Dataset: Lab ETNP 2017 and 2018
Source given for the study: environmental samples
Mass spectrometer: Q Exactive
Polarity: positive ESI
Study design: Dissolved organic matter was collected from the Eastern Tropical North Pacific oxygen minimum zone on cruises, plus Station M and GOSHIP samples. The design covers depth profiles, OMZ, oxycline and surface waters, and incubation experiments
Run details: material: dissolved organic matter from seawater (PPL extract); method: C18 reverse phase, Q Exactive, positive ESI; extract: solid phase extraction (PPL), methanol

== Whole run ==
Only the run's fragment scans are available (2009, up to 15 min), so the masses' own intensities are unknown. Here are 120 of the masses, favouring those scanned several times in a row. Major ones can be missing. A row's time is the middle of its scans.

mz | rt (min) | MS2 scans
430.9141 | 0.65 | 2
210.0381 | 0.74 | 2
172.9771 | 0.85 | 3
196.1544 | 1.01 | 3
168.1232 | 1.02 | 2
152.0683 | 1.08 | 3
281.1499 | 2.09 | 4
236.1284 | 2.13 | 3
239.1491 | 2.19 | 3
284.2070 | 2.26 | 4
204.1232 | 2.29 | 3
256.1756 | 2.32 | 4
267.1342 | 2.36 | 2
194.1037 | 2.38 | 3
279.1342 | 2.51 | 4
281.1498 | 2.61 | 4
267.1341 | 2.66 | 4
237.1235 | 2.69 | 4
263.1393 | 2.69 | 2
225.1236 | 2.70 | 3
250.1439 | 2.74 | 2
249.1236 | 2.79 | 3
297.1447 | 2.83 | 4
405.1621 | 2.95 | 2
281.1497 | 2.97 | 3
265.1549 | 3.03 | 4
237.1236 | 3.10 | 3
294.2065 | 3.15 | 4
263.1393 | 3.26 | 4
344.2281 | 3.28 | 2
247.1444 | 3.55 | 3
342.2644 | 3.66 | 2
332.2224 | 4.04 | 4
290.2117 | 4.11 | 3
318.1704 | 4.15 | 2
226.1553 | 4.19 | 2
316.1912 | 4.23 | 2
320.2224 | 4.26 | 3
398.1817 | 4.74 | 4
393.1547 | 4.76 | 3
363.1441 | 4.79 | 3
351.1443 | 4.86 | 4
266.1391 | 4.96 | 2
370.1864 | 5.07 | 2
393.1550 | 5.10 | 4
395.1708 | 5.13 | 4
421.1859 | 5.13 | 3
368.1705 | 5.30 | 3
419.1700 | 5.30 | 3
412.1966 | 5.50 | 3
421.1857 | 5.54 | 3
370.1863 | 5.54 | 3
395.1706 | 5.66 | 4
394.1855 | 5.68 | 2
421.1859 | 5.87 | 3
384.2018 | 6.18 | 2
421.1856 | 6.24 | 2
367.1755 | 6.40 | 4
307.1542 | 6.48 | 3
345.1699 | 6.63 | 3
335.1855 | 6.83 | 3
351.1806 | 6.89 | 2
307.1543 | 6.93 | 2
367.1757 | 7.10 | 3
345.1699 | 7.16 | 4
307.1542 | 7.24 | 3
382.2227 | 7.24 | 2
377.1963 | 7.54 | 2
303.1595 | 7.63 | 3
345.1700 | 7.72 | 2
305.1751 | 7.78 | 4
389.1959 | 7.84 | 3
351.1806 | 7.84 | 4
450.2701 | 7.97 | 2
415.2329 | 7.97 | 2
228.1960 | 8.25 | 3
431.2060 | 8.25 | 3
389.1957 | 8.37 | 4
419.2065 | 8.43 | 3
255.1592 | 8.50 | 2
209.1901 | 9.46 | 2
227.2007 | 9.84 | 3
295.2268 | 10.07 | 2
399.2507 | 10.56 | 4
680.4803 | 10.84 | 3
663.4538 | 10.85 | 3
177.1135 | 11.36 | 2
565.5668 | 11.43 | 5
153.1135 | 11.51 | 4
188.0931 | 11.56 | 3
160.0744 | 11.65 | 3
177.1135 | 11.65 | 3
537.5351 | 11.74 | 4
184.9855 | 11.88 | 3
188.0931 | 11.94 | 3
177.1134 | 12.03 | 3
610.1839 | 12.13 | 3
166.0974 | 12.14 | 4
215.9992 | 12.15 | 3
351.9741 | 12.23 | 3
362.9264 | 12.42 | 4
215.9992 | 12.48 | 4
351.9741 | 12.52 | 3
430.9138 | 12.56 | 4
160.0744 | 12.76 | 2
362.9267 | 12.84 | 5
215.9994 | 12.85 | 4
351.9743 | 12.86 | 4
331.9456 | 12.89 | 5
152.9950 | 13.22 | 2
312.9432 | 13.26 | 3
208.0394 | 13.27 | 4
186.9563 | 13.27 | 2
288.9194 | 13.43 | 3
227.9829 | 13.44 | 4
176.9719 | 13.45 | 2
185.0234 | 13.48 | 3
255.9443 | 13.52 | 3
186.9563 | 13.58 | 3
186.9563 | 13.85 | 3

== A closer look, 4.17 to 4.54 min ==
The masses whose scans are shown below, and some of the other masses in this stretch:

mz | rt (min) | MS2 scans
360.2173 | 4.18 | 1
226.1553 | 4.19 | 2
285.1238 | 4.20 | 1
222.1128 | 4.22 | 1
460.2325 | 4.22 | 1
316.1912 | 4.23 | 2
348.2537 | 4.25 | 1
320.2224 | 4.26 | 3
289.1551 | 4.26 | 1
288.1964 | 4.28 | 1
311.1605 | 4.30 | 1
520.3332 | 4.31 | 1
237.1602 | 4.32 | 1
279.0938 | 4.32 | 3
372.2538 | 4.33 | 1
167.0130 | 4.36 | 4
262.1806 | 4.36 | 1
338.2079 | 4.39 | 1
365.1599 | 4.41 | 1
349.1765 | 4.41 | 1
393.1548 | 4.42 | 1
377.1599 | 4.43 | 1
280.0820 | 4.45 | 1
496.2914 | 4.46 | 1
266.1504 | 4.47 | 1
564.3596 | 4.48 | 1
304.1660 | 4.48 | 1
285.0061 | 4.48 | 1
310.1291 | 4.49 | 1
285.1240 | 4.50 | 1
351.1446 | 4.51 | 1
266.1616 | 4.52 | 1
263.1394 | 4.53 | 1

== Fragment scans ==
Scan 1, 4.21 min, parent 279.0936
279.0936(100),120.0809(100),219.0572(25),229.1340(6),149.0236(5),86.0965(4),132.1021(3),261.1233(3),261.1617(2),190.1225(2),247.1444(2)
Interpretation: Fragments with one fitting formula: 120.0809 C8H10N+. Tentative formulas, best first: C8H15N4O7+, score 0.11.

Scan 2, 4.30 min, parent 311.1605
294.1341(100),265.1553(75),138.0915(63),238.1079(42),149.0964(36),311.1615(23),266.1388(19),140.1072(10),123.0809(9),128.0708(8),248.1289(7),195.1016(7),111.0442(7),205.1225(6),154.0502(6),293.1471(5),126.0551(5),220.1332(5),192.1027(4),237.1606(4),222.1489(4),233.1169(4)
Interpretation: Composition C15H23N2O5+; not identified further. (p = 0.99).
Fragment ions:
111.0442 C6H7O2+
123.0809 C8H11O+
126.0551 C6H8NO2+
128.0708 C6H10NO2+
138.0915 C8H12NO+
140.1072 C8H14NO+
149.0964 C10H13O+
154.0502 C7H8NO3+
192.1027 C11H14NO2+
195.1016 C11H15O3+
205.1225 C13H17O2+
220.1332 C13H18NO2+ (C2H5NO3 lost)
222.1489 C13H20NO2+ (C2H3NO3 lost)
237.1606 C13H21N2O2+ (C2H2O3 lost)
238.1079 C12H16NO4+ (C3H7NO lost)
248.1289 C14H18NO3+ (CH5NO2 lost)
265.1553 C14H21N2O3+ (CH2O2 lost)
266.1388 C14H20NO4+ (CH3NO lost)
294.1341 C15H20NO5+ (NH3 lost)
311.1615 C15H23N2O5+ (precursor)

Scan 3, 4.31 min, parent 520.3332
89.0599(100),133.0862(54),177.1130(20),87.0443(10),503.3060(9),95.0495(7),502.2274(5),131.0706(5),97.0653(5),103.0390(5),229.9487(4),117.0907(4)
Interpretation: [M+NH4]+ of undecaethylene glycol (C22H46O12); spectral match. OCCOCCOCCOCCOCCOCCOCCOCCOCCOCCOCCO.
Fragment ions:
87.0443 C4H7O2+
89.0599 C4H9O2+
131.0706 C6H11O3+
133.0862 C6H13O3+
177.1130 C8H17O4+
503.3060 C22H47O12+ (NH3 lost)

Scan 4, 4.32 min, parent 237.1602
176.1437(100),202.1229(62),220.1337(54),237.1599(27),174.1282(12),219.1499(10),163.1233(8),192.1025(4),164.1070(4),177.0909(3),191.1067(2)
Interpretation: Composition C13H21N2O2+; not identified further. (p = 0.97).
Fragment ions:
163.1233 C10H15N2+ (C3H6O2 lost)
174.1282 C12H16N+ (CH5NO2 lost)
176.1437 C12H18N+ (CH3NO2 lost)
192.1025 C11H14NO2+ (C2H7N lost)
202.1229 C13H16NO+ (H2O + NH3 lost)
219.1499 C13H19N2O+ (H2O lost)
220.1337 C13H18NO2+ (NH3 lost)
237.1599 C13H21N2O2+ (precursor)

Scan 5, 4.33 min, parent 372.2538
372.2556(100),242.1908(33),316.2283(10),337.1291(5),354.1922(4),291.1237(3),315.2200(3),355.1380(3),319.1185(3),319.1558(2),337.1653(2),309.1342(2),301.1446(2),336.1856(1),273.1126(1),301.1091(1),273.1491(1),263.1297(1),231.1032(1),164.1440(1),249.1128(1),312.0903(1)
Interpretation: Tentative formulas, best first: C23H34NO3+, score 0.50.

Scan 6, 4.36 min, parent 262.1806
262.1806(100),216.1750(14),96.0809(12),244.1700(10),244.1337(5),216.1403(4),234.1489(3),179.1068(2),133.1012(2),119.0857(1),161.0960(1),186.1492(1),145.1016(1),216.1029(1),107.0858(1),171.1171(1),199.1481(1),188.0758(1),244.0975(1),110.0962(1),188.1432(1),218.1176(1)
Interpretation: Composition C16H24NO2+; not identified further. (p = 1.00).
Fragment ions:
96.0809 C6H10N+
107.0858 C8H11+
110.0962 C7H12N+
119.0857 C9H11+
133.1012 C10H13+
145.1016 C11H13+
161.0960 C11H13O+
171.1171 C13H15+ (C3H9NO2 lost)
179.1068 C11H15O2+ (C5H9N lost)
186.1492 C10H20NO2+ (C6H4 lost)
188.1432 C13H18N+ (C3H6O2 lost)
199.1481 C15H19+ (CH5NO2 lost)
216.1750 C15H22N+ (CH2O2 lost)
218.1176 C13H16NO2+ (C3H8 lost)
234.1489 C14H20NO2+ (C2H4 lost)
244.1700 C16H22NO+ (H2O lost)
262.1806 C16H24NO2+ (precursor)

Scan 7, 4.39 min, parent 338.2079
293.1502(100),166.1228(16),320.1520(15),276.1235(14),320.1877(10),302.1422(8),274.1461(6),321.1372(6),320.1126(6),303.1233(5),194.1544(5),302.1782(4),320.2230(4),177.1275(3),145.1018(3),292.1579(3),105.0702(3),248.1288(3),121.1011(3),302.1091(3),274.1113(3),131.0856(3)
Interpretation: Neutral losses: C2H7N to 293.1502. Fragments with one fitting formula: 166.1228 C10H16NO+. Tentative formulas, best first: C17H28N3O4+, score 0.13.

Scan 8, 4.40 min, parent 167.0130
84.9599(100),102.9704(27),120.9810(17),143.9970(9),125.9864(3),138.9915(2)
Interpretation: Likely inorganic or metal-containing ion. (p = 0.80)

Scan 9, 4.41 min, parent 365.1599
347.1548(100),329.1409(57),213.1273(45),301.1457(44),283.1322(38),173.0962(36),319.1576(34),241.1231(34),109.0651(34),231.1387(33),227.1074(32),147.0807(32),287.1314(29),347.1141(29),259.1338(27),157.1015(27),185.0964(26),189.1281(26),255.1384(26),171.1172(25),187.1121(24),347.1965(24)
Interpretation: Neutral losses: C6H8O6 to 189.1281, C6H12O6 to 185.0964. Fragments with one fitting formula: 171.1172 C13H15+, 157.1015 C12H13+, 109.0651 C7H9O+.

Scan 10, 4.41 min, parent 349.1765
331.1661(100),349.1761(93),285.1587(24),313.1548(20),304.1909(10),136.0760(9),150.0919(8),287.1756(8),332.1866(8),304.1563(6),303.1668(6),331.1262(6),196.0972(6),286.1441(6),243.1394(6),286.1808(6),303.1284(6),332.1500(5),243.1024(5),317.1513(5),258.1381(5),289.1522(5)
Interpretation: Likely formula C18H24N2O5 ([M+H]+, ion C18H25N2O5+). (p = 0.72).
Fragment ions:
136.0760 C8H10NO+
150.0919 C9H12NO+
196.0972 C10H14NO3+
243.1024 C15H15O3+
286.1441 C17H20NO3+ (CH5NO2 lost)
287.1756 C17H23N2O2+ (CH2O3 lost)
313.1548 C18H21N2O3+ (2 H2O lost)
331.1661 C18H23N2O4+ (H2O lost)
332.1500 C18H22NO5+ (NH3 lost)
349.1761 C18H25N2O5+ (precursor)

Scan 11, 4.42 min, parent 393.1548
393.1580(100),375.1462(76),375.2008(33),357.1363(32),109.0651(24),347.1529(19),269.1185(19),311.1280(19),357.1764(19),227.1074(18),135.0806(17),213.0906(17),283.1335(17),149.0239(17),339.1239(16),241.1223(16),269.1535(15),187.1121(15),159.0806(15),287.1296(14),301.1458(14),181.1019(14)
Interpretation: Likely formula C20H24O8 ([M+H]+, ion C20H25O8+). (p = 0.77).
Fragment ions:
109.0651 C7H9O+
135.0806 C9H11O+
149.0239 C8H5O3+
159.0806 C11H11O+
181.1019 C14H13+
187.1121 C13H15O+
213.0906 C14H13O2+
227.1074 C15H15O2+
241.1223 C16H17O2+
269.1535 C18H21O2+
283.1335 C18H19O3+
311.1280 C19H19O4+
339.1239 C20H19O5+ (3 H2O lost)
393.1580 C20H25O8+ (precursor)
Candidates for C20H24O8 [M+H]+, with the chance of each:
CC1=CC(=O)C(O)C2(C)C3C4(O)OCC35C(=CC(=O)OC5CC12O)C(C)C4O, p=37%
CC1=CC(=O)C(O)C2(C)C1C(O)C1OC(=O)CC3C(C)C4(O)C(=O)OCC31C42, p=7%
none of these, p=56%

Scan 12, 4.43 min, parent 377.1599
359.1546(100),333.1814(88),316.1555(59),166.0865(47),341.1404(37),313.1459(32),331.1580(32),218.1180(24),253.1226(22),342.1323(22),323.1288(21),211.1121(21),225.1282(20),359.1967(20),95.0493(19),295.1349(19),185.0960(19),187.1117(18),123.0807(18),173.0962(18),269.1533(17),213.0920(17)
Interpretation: Neutral losses: 3 H2O to 323.1288. Fragments with one fitting formula: 166.0865 C9H12NO2+, 123.0807 C8H11O+, 95.0493 C6H7O+.

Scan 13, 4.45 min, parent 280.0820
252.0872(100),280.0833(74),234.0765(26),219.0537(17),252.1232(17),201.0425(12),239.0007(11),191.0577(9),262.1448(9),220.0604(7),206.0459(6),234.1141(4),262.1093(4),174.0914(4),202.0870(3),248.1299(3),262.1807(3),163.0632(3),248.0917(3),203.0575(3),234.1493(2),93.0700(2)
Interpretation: Best ion formula, uncertain: C13H14NO6+. (p = 0.57).
Fragment ions:
201.0425 C11H7NO3+•
206.0459 C10H8NO4+ (C3H6O2 lost)
219.0537 C11H9NO4+•
220.0604 C11H10NO4+ (C2H4O2 lost)
234.0765 C12H12NO4+ (CH2O2 lost)
252.0872 C12H14NO5+ (CO lost)
280.0833 C13H14NO6+ (precursor)

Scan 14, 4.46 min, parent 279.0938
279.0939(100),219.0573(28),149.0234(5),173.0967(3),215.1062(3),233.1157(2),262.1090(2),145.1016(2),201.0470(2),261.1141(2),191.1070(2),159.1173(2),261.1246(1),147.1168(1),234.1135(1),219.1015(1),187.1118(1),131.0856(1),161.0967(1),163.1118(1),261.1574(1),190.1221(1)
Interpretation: Best ion formula, uncertain: C18H16OP+. A better scan would help confirm this.

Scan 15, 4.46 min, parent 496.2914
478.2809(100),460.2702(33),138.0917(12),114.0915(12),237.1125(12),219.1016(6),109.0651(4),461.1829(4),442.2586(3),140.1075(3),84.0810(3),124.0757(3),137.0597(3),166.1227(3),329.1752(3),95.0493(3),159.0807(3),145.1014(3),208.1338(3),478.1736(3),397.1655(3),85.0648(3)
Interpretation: Composition C26H42NO8+; not identified further. (p = 1.00).
Fragment ions:
109.0651 C7H9O+
114.0915 C6H12NO+
138.0917 C8H12NO+
219.1016 C13H15O3+
237.1125 C13H17O4+
460.2702 C26H38NO6+ (2 H2O lost)
478.2809 C26H40NO7+ (H2O lost)

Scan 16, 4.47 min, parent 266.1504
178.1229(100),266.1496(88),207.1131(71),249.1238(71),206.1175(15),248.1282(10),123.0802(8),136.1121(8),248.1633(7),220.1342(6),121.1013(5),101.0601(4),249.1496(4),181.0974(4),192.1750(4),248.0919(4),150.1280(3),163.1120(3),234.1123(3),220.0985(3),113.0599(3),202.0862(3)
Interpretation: Best ion formula, uncertain: C13H20N3O3+. (p = 0.81).
Fragment ions:
101.0601 C5H9O2+
121.1013 C9H13+
123.0802 C8H11O+
136.1121 C9H14N+
178.1229 C11H16NO+ (C2H4N2O2 lost)
206.1175 C12H16NO2+ (CH4N2O lost)
207.1131 C11H15N2O2+ (C2H5NO lost)
249.1238 C13H17N2O3+ (NH3 lost)
266.1496 C13H20N3O3+ (precursor)

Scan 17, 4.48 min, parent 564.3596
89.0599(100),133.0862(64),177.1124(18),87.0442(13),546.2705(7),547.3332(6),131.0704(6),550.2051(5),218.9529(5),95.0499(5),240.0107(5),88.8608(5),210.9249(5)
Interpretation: [M+NH4]+ of C24H50O13. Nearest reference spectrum dodecaethylene glycol, OCCOCCOCCOCCOCCOCCOCCOCCOCCOCCOCCOCCO; the fit is partial, so an isomer is as likely.
Fragment ions:
87.0442 C4H7O2+
89.0599 C4H9O2+
131.0704 C6H11O3+
133.0862 C6H13O3+
177.1124 C8H17O4+
547.3332 C24H51O13+ (NH3 lost)

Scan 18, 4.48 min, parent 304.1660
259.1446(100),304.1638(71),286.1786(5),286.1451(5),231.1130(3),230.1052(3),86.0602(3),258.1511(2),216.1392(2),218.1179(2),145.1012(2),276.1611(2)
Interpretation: Neutral losses: CH3NO to 259.1446. Tentative formulas, best first: C16H22N3O3+, score 0.37.

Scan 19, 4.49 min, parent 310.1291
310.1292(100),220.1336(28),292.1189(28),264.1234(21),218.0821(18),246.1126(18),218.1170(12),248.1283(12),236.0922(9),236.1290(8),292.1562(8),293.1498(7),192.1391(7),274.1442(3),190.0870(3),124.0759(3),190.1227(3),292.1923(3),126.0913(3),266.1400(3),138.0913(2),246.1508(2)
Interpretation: Likely formula C15H19NO6 ([M+H]+, ion C15H20NO6+). (p = 0.83).
Fragment ions:
124.0759 C7H10NO+
126.0913 C7H12NO+
138.0913 C8H12NO+
190.0870 C11H12NO2+
190.1227 C12H16NO+
192.1391 C12H18NO+
218.0821 C12H12NO3+ (C3H8O3 lost)
218.1170 C13H16NO2+ (C2H4O4 lost)
220.1336 C13H18NO2+ (C2H2O4 lost)
236.0922 C12H14NO4+ (C3H6O2 lost)
236.1290 C13H18NO3+ (C2H2O3 lost)
246.1126 C14H16NO3+ (CH2O2 + H2O lost)
248.1283 C14H18NO3+ (CH2O3 lost)
264.1234 C14H18NO4+ (CH2O2 lost)
292.1189 C15H18NO5+ (H2O lost)
310.1292 C15H20NO6+ (precursor)

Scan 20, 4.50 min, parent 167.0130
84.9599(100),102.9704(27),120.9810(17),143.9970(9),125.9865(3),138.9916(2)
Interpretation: Likely inorganic or metal-containing ion. (p = 0.80)

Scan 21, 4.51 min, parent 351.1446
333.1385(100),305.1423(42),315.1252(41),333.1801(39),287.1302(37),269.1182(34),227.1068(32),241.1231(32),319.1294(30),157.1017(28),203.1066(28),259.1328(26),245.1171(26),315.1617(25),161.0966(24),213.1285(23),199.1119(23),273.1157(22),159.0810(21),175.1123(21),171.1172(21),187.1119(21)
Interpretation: Neutral losses: C6H8O6 to 175.1123. Fragments with one fitting formula: 171.1172 C13H15+, 157.1017 C12H13+.

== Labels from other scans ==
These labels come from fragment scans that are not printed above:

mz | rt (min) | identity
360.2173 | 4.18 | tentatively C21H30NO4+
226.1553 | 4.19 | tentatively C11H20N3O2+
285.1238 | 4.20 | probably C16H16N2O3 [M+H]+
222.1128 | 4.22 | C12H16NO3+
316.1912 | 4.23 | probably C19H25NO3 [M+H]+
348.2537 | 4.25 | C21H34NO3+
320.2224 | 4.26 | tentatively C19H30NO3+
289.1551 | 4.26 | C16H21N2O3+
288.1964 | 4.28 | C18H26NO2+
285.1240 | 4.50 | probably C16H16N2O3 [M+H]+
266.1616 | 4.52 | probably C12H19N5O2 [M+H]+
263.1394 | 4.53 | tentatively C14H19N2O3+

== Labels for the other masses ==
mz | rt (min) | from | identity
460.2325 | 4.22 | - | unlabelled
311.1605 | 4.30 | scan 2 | C15H23N2O5+
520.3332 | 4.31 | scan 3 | putatively undecaethylene glycol, C22H46O12 [M+NH4]+, usually a lab contaminant
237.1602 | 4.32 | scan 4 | C13H21N2O2+
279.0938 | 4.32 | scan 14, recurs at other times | tentatively C18H16OP+ (perhaps background, or a peak's tail)
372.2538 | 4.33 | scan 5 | unlabelled
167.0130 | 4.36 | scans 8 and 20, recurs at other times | probably an inorganic or metal-containing ion (perhaps background, or a peak's tail)
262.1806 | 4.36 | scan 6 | C16H24NO2+
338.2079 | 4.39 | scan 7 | unlabelled
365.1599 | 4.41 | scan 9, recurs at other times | unlabelled (perhaps background, or a peak's tail)
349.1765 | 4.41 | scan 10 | probably C18H24N2O5 [M+H]+
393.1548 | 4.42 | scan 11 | probably C20H24O8 [M+H]+
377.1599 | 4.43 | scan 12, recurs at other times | unlabelled (perhaps background, or a peak's tail)
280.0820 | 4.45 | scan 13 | tentatively C13H14NO6+
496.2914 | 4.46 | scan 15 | C26H42NO8+
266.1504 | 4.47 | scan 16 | tentatively C13H20N3O3+
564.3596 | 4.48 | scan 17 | tentatively dodecaethylene glycol or an isomer, C24H50O13 [M+NH4]+, usually a lab contaminant
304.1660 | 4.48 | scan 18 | unlabelled
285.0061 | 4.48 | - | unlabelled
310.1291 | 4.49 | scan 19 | probably C15H19NO6 [M+H]+
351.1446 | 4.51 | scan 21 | unlabelled